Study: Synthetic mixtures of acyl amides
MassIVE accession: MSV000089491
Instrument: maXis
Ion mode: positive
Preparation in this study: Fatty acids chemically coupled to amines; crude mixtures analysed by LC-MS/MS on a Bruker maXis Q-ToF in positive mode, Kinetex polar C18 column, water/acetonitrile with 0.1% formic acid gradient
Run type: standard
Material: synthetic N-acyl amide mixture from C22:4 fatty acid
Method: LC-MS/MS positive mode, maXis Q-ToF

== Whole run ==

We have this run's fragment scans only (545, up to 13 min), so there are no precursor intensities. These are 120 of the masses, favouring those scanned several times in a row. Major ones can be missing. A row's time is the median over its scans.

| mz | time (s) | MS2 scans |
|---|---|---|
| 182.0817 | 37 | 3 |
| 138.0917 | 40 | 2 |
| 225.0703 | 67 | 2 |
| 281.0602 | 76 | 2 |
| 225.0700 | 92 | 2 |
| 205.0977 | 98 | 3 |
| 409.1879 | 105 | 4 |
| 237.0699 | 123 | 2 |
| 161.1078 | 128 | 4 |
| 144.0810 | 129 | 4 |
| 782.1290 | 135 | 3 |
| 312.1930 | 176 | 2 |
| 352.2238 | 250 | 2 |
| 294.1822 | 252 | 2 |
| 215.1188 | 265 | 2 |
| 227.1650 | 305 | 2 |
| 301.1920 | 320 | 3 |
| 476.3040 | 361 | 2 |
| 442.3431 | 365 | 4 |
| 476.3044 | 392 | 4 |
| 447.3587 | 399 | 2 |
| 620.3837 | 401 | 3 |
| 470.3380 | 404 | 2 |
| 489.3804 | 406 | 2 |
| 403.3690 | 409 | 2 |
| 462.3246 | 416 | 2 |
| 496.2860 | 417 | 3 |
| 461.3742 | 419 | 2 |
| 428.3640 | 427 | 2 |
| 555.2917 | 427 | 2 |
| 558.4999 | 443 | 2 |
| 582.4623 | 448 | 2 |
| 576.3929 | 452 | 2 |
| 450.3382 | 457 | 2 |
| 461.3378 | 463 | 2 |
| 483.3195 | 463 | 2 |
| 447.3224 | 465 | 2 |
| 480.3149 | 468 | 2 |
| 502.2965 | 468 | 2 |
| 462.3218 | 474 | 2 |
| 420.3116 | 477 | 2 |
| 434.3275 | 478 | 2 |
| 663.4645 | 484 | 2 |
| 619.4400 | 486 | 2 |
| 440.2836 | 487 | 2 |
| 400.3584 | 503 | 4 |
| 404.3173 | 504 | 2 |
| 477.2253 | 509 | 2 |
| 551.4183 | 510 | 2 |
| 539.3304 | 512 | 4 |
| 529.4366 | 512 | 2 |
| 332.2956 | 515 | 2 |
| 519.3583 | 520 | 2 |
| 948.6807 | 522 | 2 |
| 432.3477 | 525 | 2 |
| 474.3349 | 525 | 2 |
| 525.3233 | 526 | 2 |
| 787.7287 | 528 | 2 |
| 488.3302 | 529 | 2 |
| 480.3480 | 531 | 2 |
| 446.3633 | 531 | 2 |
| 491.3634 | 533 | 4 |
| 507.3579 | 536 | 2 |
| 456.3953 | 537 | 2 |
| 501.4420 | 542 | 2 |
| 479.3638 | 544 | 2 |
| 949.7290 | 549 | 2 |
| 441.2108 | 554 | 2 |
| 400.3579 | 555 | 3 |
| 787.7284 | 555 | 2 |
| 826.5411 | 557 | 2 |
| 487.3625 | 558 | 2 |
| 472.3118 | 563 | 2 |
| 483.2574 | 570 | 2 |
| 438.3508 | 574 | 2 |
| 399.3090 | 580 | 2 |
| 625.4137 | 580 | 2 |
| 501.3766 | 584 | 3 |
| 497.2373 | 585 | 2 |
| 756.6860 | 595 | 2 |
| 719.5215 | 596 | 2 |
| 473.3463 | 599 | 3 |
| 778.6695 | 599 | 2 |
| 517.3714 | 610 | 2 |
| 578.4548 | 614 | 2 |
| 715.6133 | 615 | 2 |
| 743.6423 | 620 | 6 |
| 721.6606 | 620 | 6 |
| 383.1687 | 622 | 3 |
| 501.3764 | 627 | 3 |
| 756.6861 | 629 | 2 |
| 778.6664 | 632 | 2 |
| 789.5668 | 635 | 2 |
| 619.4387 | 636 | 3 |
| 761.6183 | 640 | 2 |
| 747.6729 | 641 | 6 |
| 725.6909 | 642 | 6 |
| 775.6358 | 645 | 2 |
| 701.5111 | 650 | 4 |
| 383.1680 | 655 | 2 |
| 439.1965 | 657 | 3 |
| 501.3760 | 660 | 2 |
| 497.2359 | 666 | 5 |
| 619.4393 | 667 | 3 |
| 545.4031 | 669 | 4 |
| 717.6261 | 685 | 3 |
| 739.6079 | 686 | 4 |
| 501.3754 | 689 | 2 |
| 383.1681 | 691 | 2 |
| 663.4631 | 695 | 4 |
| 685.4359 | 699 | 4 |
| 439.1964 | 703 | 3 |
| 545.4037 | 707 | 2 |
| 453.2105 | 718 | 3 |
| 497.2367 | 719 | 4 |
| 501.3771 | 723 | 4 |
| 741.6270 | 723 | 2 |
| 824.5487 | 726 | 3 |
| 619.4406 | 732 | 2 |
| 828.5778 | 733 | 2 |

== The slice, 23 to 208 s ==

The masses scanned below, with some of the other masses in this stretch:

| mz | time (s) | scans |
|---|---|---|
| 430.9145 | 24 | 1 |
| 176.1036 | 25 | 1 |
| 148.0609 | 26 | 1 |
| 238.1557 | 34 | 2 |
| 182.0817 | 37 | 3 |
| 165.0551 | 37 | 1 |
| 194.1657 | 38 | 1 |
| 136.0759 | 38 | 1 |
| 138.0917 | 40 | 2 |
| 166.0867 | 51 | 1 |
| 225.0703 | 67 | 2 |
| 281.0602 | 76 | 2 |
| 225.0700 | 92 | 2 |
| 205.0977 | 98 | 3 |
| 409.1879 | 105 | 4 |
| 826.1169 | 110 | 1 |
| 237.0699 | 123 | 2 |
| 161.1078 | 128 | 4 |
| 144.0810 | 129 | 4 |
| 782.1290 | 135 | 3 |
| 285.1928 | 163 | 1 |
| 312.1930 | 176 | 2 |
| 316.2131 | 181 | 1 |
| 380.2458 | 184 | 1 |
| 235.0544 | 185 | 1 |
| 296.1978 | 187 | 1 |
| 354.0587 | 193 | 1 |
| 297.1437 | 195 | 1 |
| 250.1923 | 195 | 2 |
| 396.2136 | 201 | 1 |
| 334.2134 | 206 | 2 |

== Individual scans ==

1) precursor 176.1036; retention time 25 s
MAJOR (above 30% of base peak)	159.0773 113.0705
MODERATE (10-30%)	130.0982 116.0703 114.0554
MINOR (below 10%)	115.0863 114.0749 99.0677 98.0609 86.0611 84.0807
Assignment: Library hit: Citrulline; C6H13N3O3; [M+H]+; N=C(O)NCCCC(N)C(=O)O.

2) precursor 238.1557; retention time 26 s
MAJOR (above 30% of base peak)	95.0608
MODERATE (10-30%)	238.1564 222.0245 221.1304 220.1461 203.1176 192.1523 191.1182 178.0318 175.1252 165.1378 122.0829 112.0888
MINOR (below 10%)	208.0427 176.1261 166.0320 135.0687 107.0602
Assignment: Composition C12H20N3O2+; not identified further.

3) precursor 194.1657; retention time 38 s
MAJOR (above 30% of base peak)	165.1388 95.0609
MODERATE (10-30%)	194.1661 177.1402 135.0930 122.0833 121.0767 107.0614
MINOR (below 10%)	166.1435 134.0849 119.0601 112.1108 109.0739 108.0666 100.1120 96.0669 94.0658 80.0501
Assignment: Ion C11H20N3+, likely [M+H]+ of C11H19N3; structure open. Class: Imidazopiperidines.
Ranked candidates for C11H19N3 [M+H]+:
CC(C)CCC1NCCc2[nH]cnc21: 0.19
CC(C)C(C)C1NCCc2[nH]cnc21: 0.12
4-pentyl-4,5,6,7-tetrahydro-1H-imidazo[4,5-c]pyridine, CCCCCC1NCCc2[nH]cnc21: 0.09
4-pentan-2-yl-4,5,6,7-tetrahydro-1H-imidazo[4,5-c]pyridine, CCCC(C)C1NCCc2[nH]cnc21: 0.09
something else: 0.51

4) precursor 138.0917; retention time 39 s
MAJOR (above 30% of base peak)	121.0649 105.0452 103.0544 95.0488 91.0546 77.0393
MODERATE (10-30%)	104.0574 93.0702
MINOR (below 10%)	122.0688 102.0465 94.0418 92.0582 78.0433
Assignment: Assigned ions: 103.0544 C8H7+, 91.0546 C7H7+, 77.0393 C6H5+. C8H11NO, seen as [M+H]+. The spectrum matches Tyramine, NCCc1ccc(O)cc1 (MSI level 2). The spectrum does not separate it from m-Tyramine (NCCc1cccc(O)c1). (Benzenoids > Benzene and substituted derivatives)

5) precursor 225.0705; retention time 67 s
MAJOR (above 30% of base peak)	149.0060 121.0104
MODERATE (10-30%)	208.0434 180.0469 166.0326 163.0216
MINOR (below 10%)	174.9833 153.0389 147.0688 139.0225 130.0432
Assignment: Losses from the precursor: NH3 to 208.0434. Best ion formula, uncertain: C10H13N2O2S+. The call may need more than this one scan.

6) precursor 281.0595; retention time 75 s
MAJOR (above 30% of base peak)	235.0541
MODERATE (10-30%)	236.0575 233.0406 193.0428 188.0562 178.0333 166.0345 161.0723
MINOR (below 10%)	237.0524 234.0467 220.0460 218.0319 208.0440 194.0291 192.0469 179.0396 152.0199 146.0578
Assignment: Losses from the precursor: CH2O2 to 235.0541. Tentative formulas, best first: C12H13N2O4S+ 0.59. If right, neutral C12H12N2O4S, [M+H]+. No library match.

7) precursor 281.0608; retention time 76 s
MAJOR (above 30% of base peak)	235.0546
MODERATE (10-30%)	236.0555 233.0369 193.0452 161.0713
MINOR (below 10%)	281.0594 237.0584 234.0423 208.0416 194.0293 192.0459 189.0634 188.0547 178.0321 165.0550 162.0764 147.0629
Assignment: Losses from the precursor: CH2O2 to 235.0546. Peaks explained: 235.0546 C11H11N2O2S+, 178.0321 C9H8NOS+, 165.0550 C9H9O3+, 161.0713 C9H9N2O+. Ion C12H13N2O4S+, likely [M+H]+ of C12H12N2O4S; structure open.

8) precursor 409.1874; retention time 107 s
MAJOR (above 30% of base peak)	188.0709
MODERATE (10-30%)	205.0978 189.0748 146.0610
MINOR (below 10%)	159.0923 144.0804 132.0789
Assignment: Composition C22H25N4O4+; not identified further.

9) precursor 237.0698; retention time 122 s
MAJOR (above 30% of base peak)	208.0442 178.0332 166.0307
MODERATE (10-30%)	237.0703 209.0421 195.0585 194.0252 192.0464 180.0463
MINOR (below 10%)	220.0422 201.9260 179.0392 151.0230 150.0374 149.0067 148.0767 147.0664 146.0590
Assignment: Losses from the precursor: C2H2O to 195.0585. Best ion formula, uncertain: C11H13N2O2S+. The call may need more than this one scan.

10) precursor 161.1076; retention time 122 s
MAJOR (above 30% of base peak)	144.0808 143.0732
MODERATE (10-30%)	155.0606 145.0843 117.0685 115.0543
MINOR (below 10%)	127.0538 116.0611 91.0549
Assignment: Losses from the precursor: NH3 to 144.0808. Likely Tryptamine, NCCc1c[nH]c2ccccc12 (C10H12N2, [M+H]+). Class: Indoles and derivatives.
Ranked candidates for C10H12N2 [M+H]+:
Tryptamine, NCCc1c[nH]c2ccccc12: 0.83
something else: 0.17

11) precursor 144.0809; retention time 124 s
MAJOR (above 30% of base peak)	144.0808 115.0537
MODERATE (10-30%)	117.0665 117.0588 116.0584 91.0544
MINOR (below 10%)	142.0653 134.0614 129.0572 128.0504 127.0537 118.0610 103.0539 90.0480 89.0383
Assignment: Comes out with scan 10, and the two masses fit one molecule, C10H12N2, as [M+H]+ there and [M+H-NH3]+ here. That would make the ion C10H10N+.

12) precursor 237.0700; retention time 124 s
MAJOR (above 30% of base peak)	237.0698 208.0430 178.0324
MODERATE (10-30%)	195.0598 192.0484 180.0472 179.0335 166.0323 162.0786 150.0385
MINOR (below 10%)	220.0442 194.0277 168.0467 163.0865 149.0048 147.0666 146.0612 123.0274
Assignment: Peaks explained: 208.0430 C10H10NO2S+, 195.0598 C9H11N2OS+, 178.0324 C9H8NOS+, 166.0323 C8H8NOS+. Ion C11H13N2O2S+, likely [M+H]+ of C11H12N2O2S; structure open.

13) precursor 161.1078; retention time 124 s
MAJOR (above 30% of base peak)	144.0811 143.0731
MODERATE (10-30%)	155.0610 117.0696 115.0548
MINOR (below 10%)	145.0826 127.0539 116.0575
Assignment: Losses from the precursor: NH3 to 144.0811. Peaks explained: 144.0811 C10H10N+, 117.0696 C9H9+, 115.0548 C9H7+. Likely Tryptamine, NCCc1c[nH]c2ccccc12 (C10H12N2, [M+H]+). Class: Indoles and derivatives.
Ranked candidates for C10H12N2 [M+H]+:
Tryptamine, NCCc1c[nH]c2ccccc12: 0.83
something else: 0.17

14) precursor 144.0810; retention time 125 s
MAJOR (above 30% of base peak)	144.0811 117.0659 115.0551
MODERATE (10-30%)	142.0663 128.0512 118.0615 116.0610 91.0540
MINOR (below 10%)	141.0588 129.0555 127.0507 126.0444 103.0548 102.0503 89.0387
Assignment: Elutes with scan 10, and the two masses fit one molecule, C10H12N2, as [M+H]+ there and [M+H-NH3]+ here. That would make the ion C10H10N+.

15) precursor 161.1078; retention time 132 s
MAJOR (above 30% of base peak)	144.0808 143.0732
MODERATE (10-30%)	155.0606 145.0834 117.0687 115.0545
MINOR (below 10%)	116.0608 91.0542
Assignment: Losses from the precursor: NH3 to 144.0808. Peaks explained: 144.0808 C10H10N+, 115.0545 C9H7+. Likely Tryptamine, NCCc1c[nH]c2ccccc12 (C10H12N2, [M+H]+). Class: Indoles and derivatives.
Ranked candidates for C10H12N2 [M+H]+:
Tryptamine, NCCc1c[nH]c2ccccc12: 0.83
something else: 0.17

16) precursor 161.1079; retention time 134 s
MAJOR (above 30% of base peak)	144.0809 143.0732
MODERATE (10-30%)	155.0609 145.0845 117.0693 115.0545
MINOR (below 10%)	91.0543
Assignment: Losses from the precursor: NH3 to 144.0809. Likely Tryptamine, NCCc1c[nH]c2ccccc12 (C10H12N2, [M+H]+). Class: Indoles and derivatives.
Ranked candidates for C10H12N2 [M+H]+:
Tryptamine, NCCc1c[nH]c2ccccc12: 0.83
something else: 0.17

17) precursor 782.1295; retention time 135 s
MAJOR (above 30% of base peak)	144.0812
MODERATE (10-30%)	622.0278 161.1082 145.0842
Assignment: By mass alone: 161.1082 C10H13N2+, 144.0812 C10H10N+. No formula scored well. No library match.

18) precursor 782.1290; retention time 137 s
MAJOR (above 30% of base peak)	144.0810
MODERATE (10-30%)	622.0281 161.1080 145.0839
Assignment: By mass alone: 161.1080 C10H13N2+, 144.0810 C10H10N+. No formula scored well. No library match.

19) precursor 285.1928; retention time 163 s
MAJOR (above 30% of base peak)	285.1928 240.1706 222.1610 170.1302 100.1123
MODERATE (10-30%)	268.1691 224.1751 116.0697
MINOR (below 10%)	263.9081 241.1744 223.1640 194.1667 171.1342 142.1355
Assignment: Ion C13H25N4O3+, likely [M+H]+ of C13H24N4O3; structure open. Class: Carboxylic acids and derivatives.

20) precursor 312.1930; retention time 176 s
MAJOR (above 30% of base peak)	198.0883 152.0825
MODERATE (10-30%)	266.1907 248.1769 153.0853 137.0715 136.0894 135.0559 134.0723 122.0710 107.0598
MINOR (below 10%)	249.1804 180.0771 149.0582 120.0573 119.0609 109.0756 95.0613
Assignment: Losses from the precursor: CH2O2 + H2O to 248.1769. Ion C15H26N3O4+, likely [M+H]+ of C15H25N3O4; structure open. This scan alone may not settle the call.

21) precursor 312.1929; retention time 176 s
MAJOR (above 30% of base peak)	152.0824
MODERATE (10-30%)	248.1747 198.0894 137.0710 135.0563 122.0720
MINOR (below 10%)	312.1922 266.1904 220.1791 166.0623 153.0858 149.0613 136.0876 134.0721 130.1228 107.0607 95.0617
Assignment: Ion C15H26N3O4+, likely [M+H]+ of C15H25N3O4; structure open. This scan alone may not settle the call.

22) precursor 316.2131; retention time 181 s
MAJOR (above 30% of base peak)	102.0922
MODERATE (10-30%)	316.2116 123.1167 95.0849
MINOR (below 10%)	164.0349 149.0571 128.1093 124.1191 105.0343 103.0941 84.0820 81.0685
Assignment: Ion C16H30NO5+, likely [M+H]+ of C16H29NO5; structure open. This scan alone may not settle the call.
Ranked candidates for C16H29NO5 [M+H]+:
COC(=O)CCC(=O)OCCN1C(C)(C)CC(O)CC1(C)C: 0.17
COC(=O)CCC(=O)OC1CC(C)(C)N(CCO)C(C)(C)C1 (in silico): 0.04
something else: 0.79

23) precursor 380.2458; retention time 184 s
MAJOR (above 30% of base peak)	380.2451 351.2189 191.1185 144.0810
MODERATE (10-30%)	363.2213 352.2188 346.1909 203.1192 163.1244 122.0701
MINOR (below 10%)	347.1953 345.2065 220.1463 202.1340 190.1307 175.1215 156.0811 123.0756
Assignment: By mass alone: 156.0811 C11H10N+, 144.0810 C10H10N+. Tentative formulas, best first: C20H35N3O2P+ 0.09. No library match.

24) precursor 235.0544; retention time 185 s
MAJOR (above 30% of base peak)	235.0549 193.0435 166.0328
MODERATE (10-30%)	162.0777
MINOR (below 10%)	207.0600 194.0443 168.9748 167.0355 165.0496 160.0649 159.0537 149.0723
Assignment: Peaks explained: 193.0435 C9H9N2OS+, 166.0328 C8H8NOS+. Composition C11H11N2O2S+; not identified further.

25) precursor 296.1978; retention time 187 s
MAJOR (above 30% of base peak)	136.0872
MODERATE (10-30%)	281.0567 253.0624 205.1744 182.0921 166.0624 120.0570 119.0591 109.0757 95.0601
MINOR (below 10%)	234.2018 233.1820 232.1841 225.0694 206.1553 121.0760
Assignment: Best ion formula, uncertain: C15H26N3O3+. This ion alone may not settle the call.

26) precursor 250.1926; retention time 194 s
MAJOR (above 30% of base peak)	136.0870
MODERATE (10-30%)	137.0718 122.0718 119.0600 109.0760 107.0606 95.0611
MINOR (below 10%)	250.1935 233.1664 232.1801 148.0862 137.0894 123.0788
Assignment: Ion C14H24N3O+, likely [M+H]+ of C14H23N3O; structure open.

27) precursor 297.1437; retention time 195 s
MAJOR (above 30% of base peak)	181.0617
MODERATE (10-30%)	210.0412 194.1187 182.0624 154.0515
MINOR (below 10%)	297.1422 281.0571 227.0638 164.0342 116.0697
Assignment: Ion C14H21N2O5+, likely [M+H]+ of C14H20N2O5; structure open. Class: Carboxylic acids and derivatives.

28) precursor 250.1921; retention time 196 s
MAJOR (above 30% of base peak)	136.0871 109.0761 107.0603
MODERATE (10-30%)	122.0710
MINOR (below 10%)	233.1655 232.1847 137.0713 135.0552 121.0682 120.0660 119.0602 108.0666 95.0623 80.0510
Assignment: Fragment formulas: 136.0871 C7H10N3+, 109.0761 C6H9N2+. Ion C14H24N3O+, likely [M+H]+ of C14H23N3O; structure open.

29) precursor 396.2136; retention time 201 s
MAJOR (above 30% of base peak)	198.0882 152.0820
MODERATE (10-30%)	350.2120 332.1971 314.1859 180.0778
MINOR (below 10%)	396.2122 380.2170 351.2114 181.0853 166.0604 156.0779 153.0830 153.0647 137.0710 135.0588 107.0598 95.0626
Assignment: Losses from the precursor: CH2O2 + H2O to 332.1971. Peaks explained: 332.1971 C18H26N3O3+, 314.1859 C18H24N3O2+, 198.0882 C8H12N3O3+, 180.0778 C8H10N3O2+, 152.0820 C7H10N3O+, 137.0710 C7H9N2O+. Best ion formula, uncertain: C19H30N3O6+.

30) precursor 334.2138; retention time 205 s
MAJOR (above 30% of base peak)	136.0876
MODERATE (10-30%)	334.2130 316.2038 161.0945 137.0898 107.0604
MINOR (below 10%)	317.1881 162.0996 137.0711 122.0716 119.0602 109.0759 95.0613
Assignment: Losses from the precursor: H2O to 316.2038. By mass alone: 122.0716 C6H8N3+, 119.0602 C7H7N2+, 109.0759 C6H9N2+, 107.0604 C6H7N2+, 95.0613 C5H7N2+. Tentative formulas, best first: C18H28N3O3+ 0.89. If right, neutral C18H27N3O3, [M+H]+. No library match.

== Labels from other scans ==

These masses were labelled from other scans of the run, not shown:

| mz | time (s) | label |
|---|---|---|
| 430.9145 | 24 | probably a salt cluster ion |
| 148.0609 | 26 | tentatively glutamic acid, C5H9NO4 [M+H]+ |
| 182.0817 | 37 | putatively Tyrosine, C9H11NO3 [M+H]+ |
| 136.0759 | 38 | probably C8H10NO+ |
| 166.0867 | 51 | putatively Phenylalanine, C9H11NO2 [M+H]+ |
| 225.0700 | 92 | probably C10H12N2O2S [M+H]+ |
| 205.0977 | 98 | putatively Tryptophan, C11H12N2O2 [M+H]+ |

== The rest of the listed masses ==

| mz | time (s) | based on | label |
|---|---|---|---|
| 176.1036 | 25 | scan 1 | putatively Citrulline, C6H13N3O3 [M+H]+ |
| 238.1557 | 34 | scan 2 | C12H20N3O2+ |
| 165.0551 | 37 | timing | probably [M+H-NH3]+ of the molecule that gives 182.0817 (putatively Tyrosine) |
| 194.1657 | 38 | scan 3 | probably C11H19N3 [M+H]+ |
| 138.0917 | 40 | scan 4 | putatively Tyramine or an isomer, C8H11NO [M+H]+ |
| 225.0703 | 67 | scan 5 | tentatively C10H13N2O2S+ |
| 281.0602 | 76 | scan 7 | probably C12H12N2O4S [M+H]+ |
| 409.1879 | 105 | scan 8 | C22H25N4O4+ |
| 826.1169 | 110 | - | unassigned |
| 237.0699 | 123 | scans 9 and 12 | probably C11H12N2O2S [M+H]+ |
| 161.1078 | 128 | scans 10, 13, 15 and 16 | likely Tryptamine, C10H12N2 [M+H]+ |
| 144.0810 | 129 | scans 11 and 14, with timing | probably [M+H-NH3]+ of the molecule that gives 161.1078 (likely Tryptamine) |
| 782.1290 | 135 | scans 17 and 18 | unassigned |
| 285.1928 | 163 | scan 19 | probably C13H24N4O3 [M+H]+ |
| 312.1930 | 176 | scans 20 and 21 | probably C15H25N3O4 [M+H]+ |
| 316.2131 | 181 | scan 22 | probably C16H29NO5 [M+H]+ |
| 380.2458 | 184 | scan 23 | unassigned |
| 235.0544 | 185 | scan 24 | C11H11N2O2S+ |
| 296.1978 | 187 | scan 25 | tentatively C15H26N3O3+ |
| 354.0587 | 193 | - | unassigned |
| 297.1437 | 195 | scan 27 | probably C14H20N2O5 [M+H]+ |
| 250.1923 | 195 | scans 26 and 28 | probably C14H23N3O [M+H]+ |
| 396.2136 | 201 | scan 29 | tentatively C19H30N3O6+ |
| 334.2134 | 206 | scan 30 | unassigned |

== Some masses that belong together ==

- At 37 s, 2 masses probably come from one molecule, putatively Tyrosine (C9H11NO3): 182.0817 [M+H]+ and 165.0551 [M+H-NH3]+.
- At 128 s, 2 masses probably come from one molecule, likely Tryptamine (C10H12N2): 161.1078 [M+H]+ and 144.0810 [M+H-NH3]+.